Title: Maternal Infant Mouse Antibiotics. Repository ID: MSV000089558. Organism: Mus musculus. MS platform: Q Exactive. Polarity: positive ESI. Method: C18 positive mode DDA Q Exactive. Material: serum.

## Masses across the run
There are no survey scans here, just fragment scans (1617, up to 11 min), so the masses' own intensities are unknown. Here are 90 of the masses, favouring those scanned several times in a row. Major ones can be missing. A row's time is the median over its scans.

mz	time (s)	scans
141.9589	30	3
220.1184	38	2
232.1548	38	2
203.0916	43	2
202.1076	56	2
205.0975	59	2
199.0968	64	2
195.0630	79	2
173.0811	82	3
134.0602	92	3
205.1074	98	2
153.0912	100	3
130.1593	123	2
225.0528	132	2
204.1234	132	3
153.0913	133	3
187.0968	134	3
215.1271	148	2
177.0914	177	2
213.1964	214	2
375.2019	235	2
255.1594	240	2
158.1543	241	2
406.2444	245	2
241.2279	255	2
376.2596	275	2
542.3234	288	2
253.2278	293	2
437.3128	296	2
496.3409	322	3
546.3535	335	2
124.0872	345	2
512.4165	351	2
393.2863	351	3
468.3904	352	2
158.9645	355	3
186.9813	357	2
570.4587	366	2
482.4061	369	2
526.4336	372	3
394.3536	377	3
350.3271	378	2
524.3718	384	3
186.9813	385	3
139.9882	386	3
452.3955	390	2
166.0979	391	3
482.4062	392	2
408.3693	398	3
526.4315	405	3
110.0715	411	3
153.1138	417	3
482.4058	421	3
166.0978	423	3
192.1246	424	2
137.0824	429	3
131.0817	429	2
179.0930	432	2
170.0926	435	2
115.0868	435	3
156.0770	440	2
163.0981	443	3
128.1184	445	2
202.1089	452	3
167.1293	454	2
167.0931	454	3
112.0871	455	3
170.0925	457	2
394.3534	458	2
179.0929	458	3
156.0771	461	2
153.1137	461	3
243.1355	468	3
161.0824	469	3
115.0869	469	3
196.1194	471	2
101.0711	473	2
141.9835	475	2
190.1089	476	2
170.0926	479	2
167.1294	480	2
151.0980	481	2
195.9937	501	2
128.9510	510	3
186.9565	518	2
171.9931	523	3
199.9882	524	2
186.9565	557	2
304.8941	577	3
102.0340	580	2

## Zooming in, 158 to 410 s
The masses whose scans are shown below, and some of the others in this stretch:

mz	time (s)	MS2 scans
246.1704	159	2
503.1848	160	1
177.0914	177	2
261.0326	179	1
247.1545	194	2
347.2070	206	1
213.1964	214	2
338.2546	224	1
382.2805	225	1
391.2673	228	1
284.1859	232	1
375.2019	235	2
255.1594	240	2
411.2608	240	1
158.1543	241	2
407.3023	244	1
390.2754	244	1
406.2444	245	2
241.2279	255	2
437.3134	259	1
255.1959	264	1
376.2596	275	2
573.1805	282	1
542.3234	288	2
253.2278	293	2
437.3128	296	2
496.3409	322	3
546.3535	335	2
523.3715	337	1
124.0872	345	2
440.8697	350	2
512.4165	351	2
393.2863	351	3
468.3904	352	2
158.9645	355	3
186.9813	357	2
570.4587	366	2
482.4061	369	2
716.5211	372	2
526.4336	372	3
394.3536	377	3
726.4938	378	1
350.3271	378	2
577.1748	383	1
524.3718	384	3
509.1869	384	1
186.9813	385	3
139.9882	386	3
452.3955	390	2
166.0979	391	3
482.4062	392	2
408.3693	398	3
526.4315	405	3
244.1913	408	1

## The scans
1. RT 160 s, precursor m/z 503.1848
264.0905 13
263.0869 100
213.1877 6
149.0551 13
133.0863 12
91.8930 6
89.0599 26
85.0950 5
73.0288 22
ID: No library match. Formula: undetermined. Fragments with one fitting formula: 133.0863 C6H13O3+, 89.0599 C4H9O2+, 73.0288 C3H5O2+. Possible markers: 89.0599 (polyethylene glycol unit).

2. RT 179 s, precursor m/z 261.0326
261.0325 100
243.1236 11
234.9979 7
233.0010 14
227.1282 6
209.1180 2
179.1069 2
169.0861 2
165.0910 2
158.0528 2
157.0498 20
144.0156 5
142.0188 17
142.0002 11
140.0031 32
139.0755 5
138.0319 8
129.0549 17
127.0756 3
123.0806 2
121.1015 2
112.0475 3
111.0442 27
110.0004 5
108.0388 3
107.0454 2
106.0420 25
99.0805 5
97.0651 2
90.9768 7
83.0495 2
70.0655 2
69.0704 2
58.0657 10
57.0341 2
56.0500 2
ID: The ion is C7H16Cl2N2O2P+.

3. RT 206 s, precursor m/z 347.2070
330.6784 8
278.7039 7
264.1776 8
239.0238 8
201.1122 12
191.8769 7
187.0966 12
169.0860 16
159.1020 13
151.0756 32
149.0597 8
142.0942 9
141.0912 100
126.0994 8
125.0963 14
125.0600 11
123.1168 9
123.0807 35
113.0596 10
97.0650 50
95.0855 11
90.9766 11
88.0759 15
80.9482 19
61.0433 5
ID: Ion formula probably C17H31O7+. Estimated probability 0.79.
Peak assignments: 95.0855 C7H11+; 97.0650 C6H9O+; 113.0596 C6H9O2+; 123.0807 C8H11O+; 123.1168 C9H15+; 125.0600 C7H9O2+; 125.0963 C8H13O+; 141.0912 C8H13O2+; 149.0597 C9H9O2+; 151.0756 C9H11O2+; 159.1020 C8H15O3+; 169.0860 C9H13O3+; 187.0966 C9H15O4+; 201.1122 C10H17O4+
Chance of each structure for C17H30O7 [M+H]+: CC(C)(C)C(=O)CCC(=O)OC(C(=O)C(C)(C)C)C(O)(CO)CO, p=14%; CCC(O)CC(C)OC(=O)CCC(CC(C)(C)C(=O)OC)C(=O)O, p=4%; none of these, p=82%

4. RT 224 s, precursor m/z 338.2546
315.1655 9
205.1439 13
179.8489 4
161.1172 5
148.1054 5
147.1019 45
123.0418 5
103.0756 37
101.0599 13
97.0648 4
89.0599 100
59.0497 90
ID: Ion formula probably C16H36NO6+. Estimated probability 0.72.
Peak assignments: 59.0497 C3H7O+; 89.0599 C4H9O2+; 97.0648 C6H9O+; 101.0599 C5H9O2+; 103.0756 C5H11O2+; 147.1019 C7H15O3+; 161.1172 C8H17O3+; 205.1439 C10H21O4+

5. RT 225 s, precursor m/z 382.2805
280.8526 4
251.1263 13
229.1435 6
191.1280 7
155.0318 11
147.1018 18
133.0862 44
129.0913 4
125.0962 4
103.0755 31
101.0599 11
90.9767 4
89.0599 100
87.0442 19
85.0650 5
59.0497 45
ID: Ion formula probably C18H40NO7+. Estimated probability 0.66.
Peak assignments: 59.0497 C3H7O+; 85.0650 C5H9O+; 87.0442 C4H7O2+; 89.0599 C4H9O2+; 101.0599 C5H9O2+; 103.0755 C5H11O2+; 125.0962 C8H13O+; 129.0913 C7H13O2+; 133.0862 C6H13O3+; 147.1018 C7H15O3+; 191.1280 C9H19O4+

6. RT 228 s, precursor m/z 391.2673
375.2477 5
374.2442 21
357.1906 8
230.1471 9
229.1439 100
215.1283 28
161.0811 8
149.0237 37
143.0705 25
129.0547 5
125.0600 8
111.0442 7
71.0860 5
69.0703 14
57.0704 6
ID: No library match. Formula: undetermined. Fragments with one fitting formula: 161.0811 C7H13O4+, 143.0705 C7H11O3+, 129.0547 C6H9O3+, 125.0600 C7H9O2+, 111.0442 C6H7O2+, 71.0860 C5H11+, 69.0703 C5H9+, 57.0704 C4H9+.

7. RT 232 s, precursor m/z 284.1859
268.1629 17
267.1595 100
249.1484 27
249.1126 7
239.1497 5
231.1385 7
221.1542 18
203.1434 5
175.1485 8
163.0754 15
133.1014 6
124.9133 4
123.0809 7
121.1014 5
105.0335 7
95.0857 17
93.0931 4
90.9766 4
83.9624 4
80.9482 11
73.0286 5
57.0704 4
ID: The ion is C15H26NO4+. Estimated probability 0.99.
Peak assignments: 57.0704 C4H9+; 73.0286 C3H5O2+; 95.0857 C7H11+; 105.0335 C7H5O+; 121.1014 C9H13+; 123.0809 C8H11O+; 133.1014 C10H13+; 175.1485 C13H19+; 203.1434 C14H19O+; 221.1542 C14H21O2+; 231.1385 C15H19O2+; 249.1484 C15H21O3+; 267.1595 C15H23O4+

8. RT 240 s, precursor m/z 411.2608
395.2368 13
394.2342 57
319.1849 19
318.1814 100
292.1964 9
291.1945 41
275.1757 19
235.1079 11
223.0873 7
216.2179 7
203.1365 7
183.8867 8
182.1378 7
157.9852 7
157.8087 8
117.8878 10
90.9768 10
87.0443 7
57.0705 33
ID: Ion formula probably C20H35N4O5+. Estimated probability 0.61.
Peak assignments: 57.0705 C4H9+; 87.0443 C4H7O2+; 223.0873 C14H11N2O+; 235.1079 C12H15N2O3+; 275.1757 C16H23N2O2+; 291.1945 C16H25N3O2+•; 318.1814 C17H24N3O3+; 394.2342 C20H32N3O5+

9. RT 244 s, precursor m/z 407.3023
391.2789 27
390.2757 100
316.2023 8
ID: Ion C22H39N4O3+, likely [M+NH4]+ of C22H35N3O3; structure open. Estimated probability 0.85.
Peak assignments: 390.2757 C22H36N3O3+

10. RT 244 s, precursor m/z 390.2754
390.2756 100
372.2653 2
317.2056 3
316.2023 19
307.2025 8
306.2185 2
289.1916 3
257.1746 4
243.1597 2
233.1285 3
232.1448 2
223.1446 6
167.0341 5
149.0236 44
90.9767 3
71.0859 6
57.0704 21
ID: Elutes with scan 9, and together they fit one molecule, C22H35N3O3, as [M+NH4]+ there and [M+H]+ here. That would make the ion C22H36N3O3+.
Peak assignments: 57.0704 C4H9+; 71.0859 C5H11+; 149.0236 C8H5O3+; 223.1446 C12H19N2O2+; 232.1448 C13H18N3O+; 233.1285 C13H17N2O2+; 289.1916 C17H25N2O2+; 306.2185 C17H28N3O2+; 307.2025 C17H27N2O3+; 316.2023 C18H26N3O2+; 372.2653 C22H34N3O2+; 390.2756 C22H36N3O3+ (precursor)

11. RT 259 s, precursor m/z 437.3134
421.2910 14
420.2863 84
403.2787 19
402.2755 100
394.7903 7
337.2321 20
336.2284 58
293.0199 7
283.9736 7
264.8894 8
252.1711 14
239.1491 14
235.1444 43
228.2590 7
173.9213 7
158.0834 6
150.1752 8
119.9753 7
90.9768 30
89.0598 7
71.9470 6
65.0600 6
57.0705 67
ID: The ion is C23H41N4O4+. Estimated probability 0.96.
Peak assignments: 57.0705 C4H9+; 235.1444 C13H19N2O2+; 252.1711 C13H22N3O2+; 336.2284 C18H30N3O3+; 402.2755 C23H36N3O3+; 420.2863 C23H38N3O4+

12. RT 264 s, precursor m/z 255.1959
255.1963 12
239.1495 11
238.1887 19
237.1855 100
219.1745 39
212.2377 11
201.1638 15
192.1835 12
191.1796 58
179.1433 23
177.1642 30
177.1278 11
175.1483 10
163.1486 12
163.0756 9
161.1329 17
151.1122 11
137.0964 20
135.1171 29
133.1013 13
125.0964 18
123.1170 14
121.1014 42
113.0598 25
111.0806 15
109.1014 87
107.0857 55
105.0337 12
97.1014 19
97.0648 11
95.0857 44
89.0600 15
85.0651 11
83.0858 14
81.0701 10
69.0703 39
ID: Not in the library, but it fragments like 1-methyl-4-(6-methylhept-5-en-2-yl)-2,3-dioxabicyclo[2.2.2]oct-5-ene (CC(C)=CCCC(C)C12C=CC(C)(CC1)OO2) offset by +18.0106 = +H2O. That gives C15H27O3+. Treat the relationship as a lead only.
Peak assignments: 69.0703 C5H9+; 81.0701 C6H9+; 83.0858 C6H11+; 85.0651 C5H9O+; 95.0857 C7H11+; 97.0648 C6H9O+; 97.1014 C7H13+; 107.0857 C8H11+; 109.1014 C8H13+; 111.0806 C7H11O+; 113.0598 C6H9O2+; 121.1014 C9H13+; 123.1170 C9H15+; 125.0964 C8H13O+; 133.1013 C10H13+; 135.1171 C10H15+; 137.0964 C9H13O+; 151.1122 C10H15O+; 161.1329 C12H17+; 175.1483 C13H19+; 177.1278 C12H17O+; 177.1642 C13H21+; 179.1433 C12H19O+; 191.1796 C14H23+; 201.1638 C15H21+; 219.1745 C15H23O+; 237.1855 C15H25O2+; 255.1963 C15H27O3+ (precursor)

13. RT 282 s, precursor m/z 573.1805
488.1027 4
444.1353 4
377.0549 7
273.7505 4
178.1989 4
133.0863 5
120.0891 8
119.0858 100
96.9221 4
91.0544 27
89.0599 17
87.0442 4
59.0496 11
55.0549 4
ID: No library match. Formula: undetermined. Fragments with one fitting formula: 133.0863 C6H13O3+, 119.0858 C9H11+, 91.0544 C7H7+, 89.0599 C4H9O2+, 59.0496 C3H7O+. Possible markers: 91.0544 (benzyl or tropylium), 89.0599 (polyethylene glycol unit).

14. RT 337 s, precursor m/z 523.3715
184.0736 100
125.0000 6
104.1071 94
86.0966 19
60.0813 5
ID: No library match. Formula: undetermined. Fragments with one fitting formula: 104.1071 C5H14NO+, 86.0966 C5H12N+, 60.0813 C3H10N+. Possible markers: 104.1071 (choline).

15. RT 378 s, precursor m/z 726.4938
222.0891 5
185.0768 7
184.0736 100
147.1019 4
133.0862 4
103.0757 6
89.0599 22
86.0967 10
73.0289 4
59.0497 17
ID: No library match. Candidate ion formulas, none certain: C43H68NO8+, score 0.14. Fragments with one fitting formula: 103.0757 C5H11O2+, 89.0599 C4H9O2+, 86.0967 C5H12N+, 59.0497 C3H7O+. Possible markers: 89.0599 (polyethylene glycol unit).

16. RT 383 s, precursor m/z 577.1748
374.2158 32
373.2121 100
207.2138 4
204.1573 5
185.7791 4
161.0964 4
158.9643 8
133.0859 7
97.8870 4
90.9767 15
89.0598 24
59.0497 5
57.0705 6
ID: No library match. Formula: undetermined. Fragments with one fitting formula: 133.0859 C6H13O3+, 89.0598 C4H9O2+. Possible markers: 89.0598 (polyethylene glycol unit).

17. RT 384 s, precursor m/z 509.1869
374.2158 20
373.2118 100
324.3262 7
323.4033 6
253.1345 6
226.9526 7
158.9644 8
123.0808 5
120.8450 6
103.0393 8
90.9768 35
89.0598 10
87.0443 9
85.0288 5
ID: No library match. Formula: undetermined. Fragments with one fitting formula: 123.0808 C8H11O+, 103.0393 C4H7O3+, 89.0598 C4H9O2+, 87.0443 C4H7O2+, 85.0288 C4H5O2+.

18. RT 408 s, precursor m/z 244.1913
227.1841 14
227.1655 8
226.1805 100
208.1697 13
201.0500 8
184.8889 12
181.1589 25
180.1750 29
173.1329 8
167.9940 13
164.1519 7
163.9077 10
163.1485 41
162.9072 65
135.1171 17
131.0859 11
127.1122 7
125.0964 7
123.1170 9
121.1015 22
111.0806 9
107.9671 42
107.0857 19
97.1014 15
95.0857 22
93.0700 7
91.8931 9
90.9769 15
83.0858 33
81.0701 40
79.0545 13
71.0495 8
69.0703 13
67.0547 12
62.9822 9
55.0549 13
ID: Ion C13H26NO3+, likely [M+H]+ of C13H25NO3; structure open. Estimated probability 0.81.
Peak assignments: 55.0549 C4H7+; 67.0547 C5H7+; 69.0703 C5H9+; 71.0495 C4H7O+; 79.0545 C6H7+; 81.0701 C6H9+; 83.0858 C6H11+; 93.0700 C7H9+; 95.0857 C7H11+; 97.1014 C7H13+; 107.0857 C8H11+; 111.0806 C7H11O+; 121.1015 C9H13+; 123.1170 C9H15+; 125.0964 C8H13O+; 127.1122 C8H15O+; 131.0859 C10H11+; 135.1171 C10H15+; 163.1485 C12H19+; 173.1329 C13H17+; 180.1750 C12H22N+; 181.1589 C12H21O+; 208.1697 C13H22NO+; 226.1805 C13H24NO2+; 227.1655 C13H23O3+

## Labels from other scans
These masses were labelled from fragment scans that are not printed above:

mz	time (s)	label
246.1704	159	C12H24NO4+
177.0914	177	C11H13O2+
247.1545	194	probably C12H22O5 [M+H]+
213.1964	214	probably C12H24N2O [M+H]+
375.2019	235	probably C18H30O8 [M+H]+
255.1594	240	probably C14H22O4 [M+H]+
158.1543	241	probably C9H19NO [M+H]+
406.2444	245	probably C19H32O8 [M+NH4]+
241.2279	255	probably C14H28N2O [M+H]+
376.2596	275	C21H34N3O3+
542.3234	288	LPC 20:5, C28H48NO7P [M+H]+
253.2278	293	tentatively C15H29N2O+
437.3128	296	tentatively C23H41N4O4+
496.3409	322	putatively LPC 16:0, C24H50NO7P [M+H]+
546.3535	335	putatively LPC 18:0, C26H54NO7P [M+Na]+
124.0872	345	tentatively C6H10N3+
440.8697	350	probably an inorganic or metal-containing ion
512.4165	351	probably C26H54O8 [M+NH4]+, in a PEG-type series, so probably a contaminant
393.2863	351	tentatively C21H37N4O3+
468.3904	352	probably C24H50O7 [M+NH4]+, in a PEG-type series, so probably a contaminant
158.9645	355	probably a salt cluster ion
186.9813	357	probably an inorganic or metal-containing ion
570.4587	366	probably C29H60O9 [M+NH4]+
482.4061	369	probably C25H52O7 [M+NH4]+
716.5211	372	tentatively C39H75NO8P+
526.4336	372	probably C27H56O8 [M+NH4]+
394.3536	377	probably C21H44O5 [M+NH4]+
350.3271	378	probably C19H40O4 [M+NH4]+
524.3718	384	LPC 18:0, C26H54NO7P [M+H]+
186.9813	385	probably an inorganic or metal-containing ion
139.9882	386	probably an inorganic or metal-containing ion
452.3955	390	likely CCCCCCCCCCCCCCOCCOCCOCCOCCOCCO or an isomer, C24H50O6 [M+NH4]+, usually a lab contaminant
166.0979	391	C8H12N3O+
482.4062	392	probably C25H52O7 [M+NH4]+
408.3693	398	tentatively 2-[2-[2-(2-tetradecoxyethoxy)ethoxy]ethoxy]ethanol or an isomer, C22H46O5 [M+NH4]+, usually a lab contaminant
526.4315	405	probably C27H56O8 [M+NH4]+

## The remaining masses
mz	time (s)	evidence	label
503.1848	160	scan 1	unassigned
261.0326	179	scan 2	probably C7H16Cl2N2O2P+
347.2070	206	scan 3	tentatively C17H31O7+
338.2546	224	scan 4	tentatively C16H36NO6+
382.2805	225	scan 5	tentatively C18H40NO7+
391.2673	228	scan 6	unassigned
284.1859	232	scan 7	C15H26NO4+
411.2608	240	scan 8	tentatively C20H35N4O5+
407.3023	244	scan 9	probably C22H35N3O3 [M+NH4]+
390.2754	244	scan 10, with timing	probably [M+H]+ of the molecule that gives 407.3023 (C22H35N3O3)
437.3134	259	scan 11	C23H41N4O4+
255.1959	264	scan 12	C15H27O3+
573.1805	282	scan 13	unassigned
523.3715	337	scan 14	unassigned
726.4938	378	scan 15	unassigned
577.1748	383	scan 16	unassigned
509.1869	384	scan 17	unassigned
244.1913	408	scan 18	probably C13H25NO3 [M+H]+

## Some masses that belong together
- At 244 s, 2 masses probably come from one molecule, C22H35N3O3: 407.3023 [M+NH4]+ and 390.2754 [M+H]+.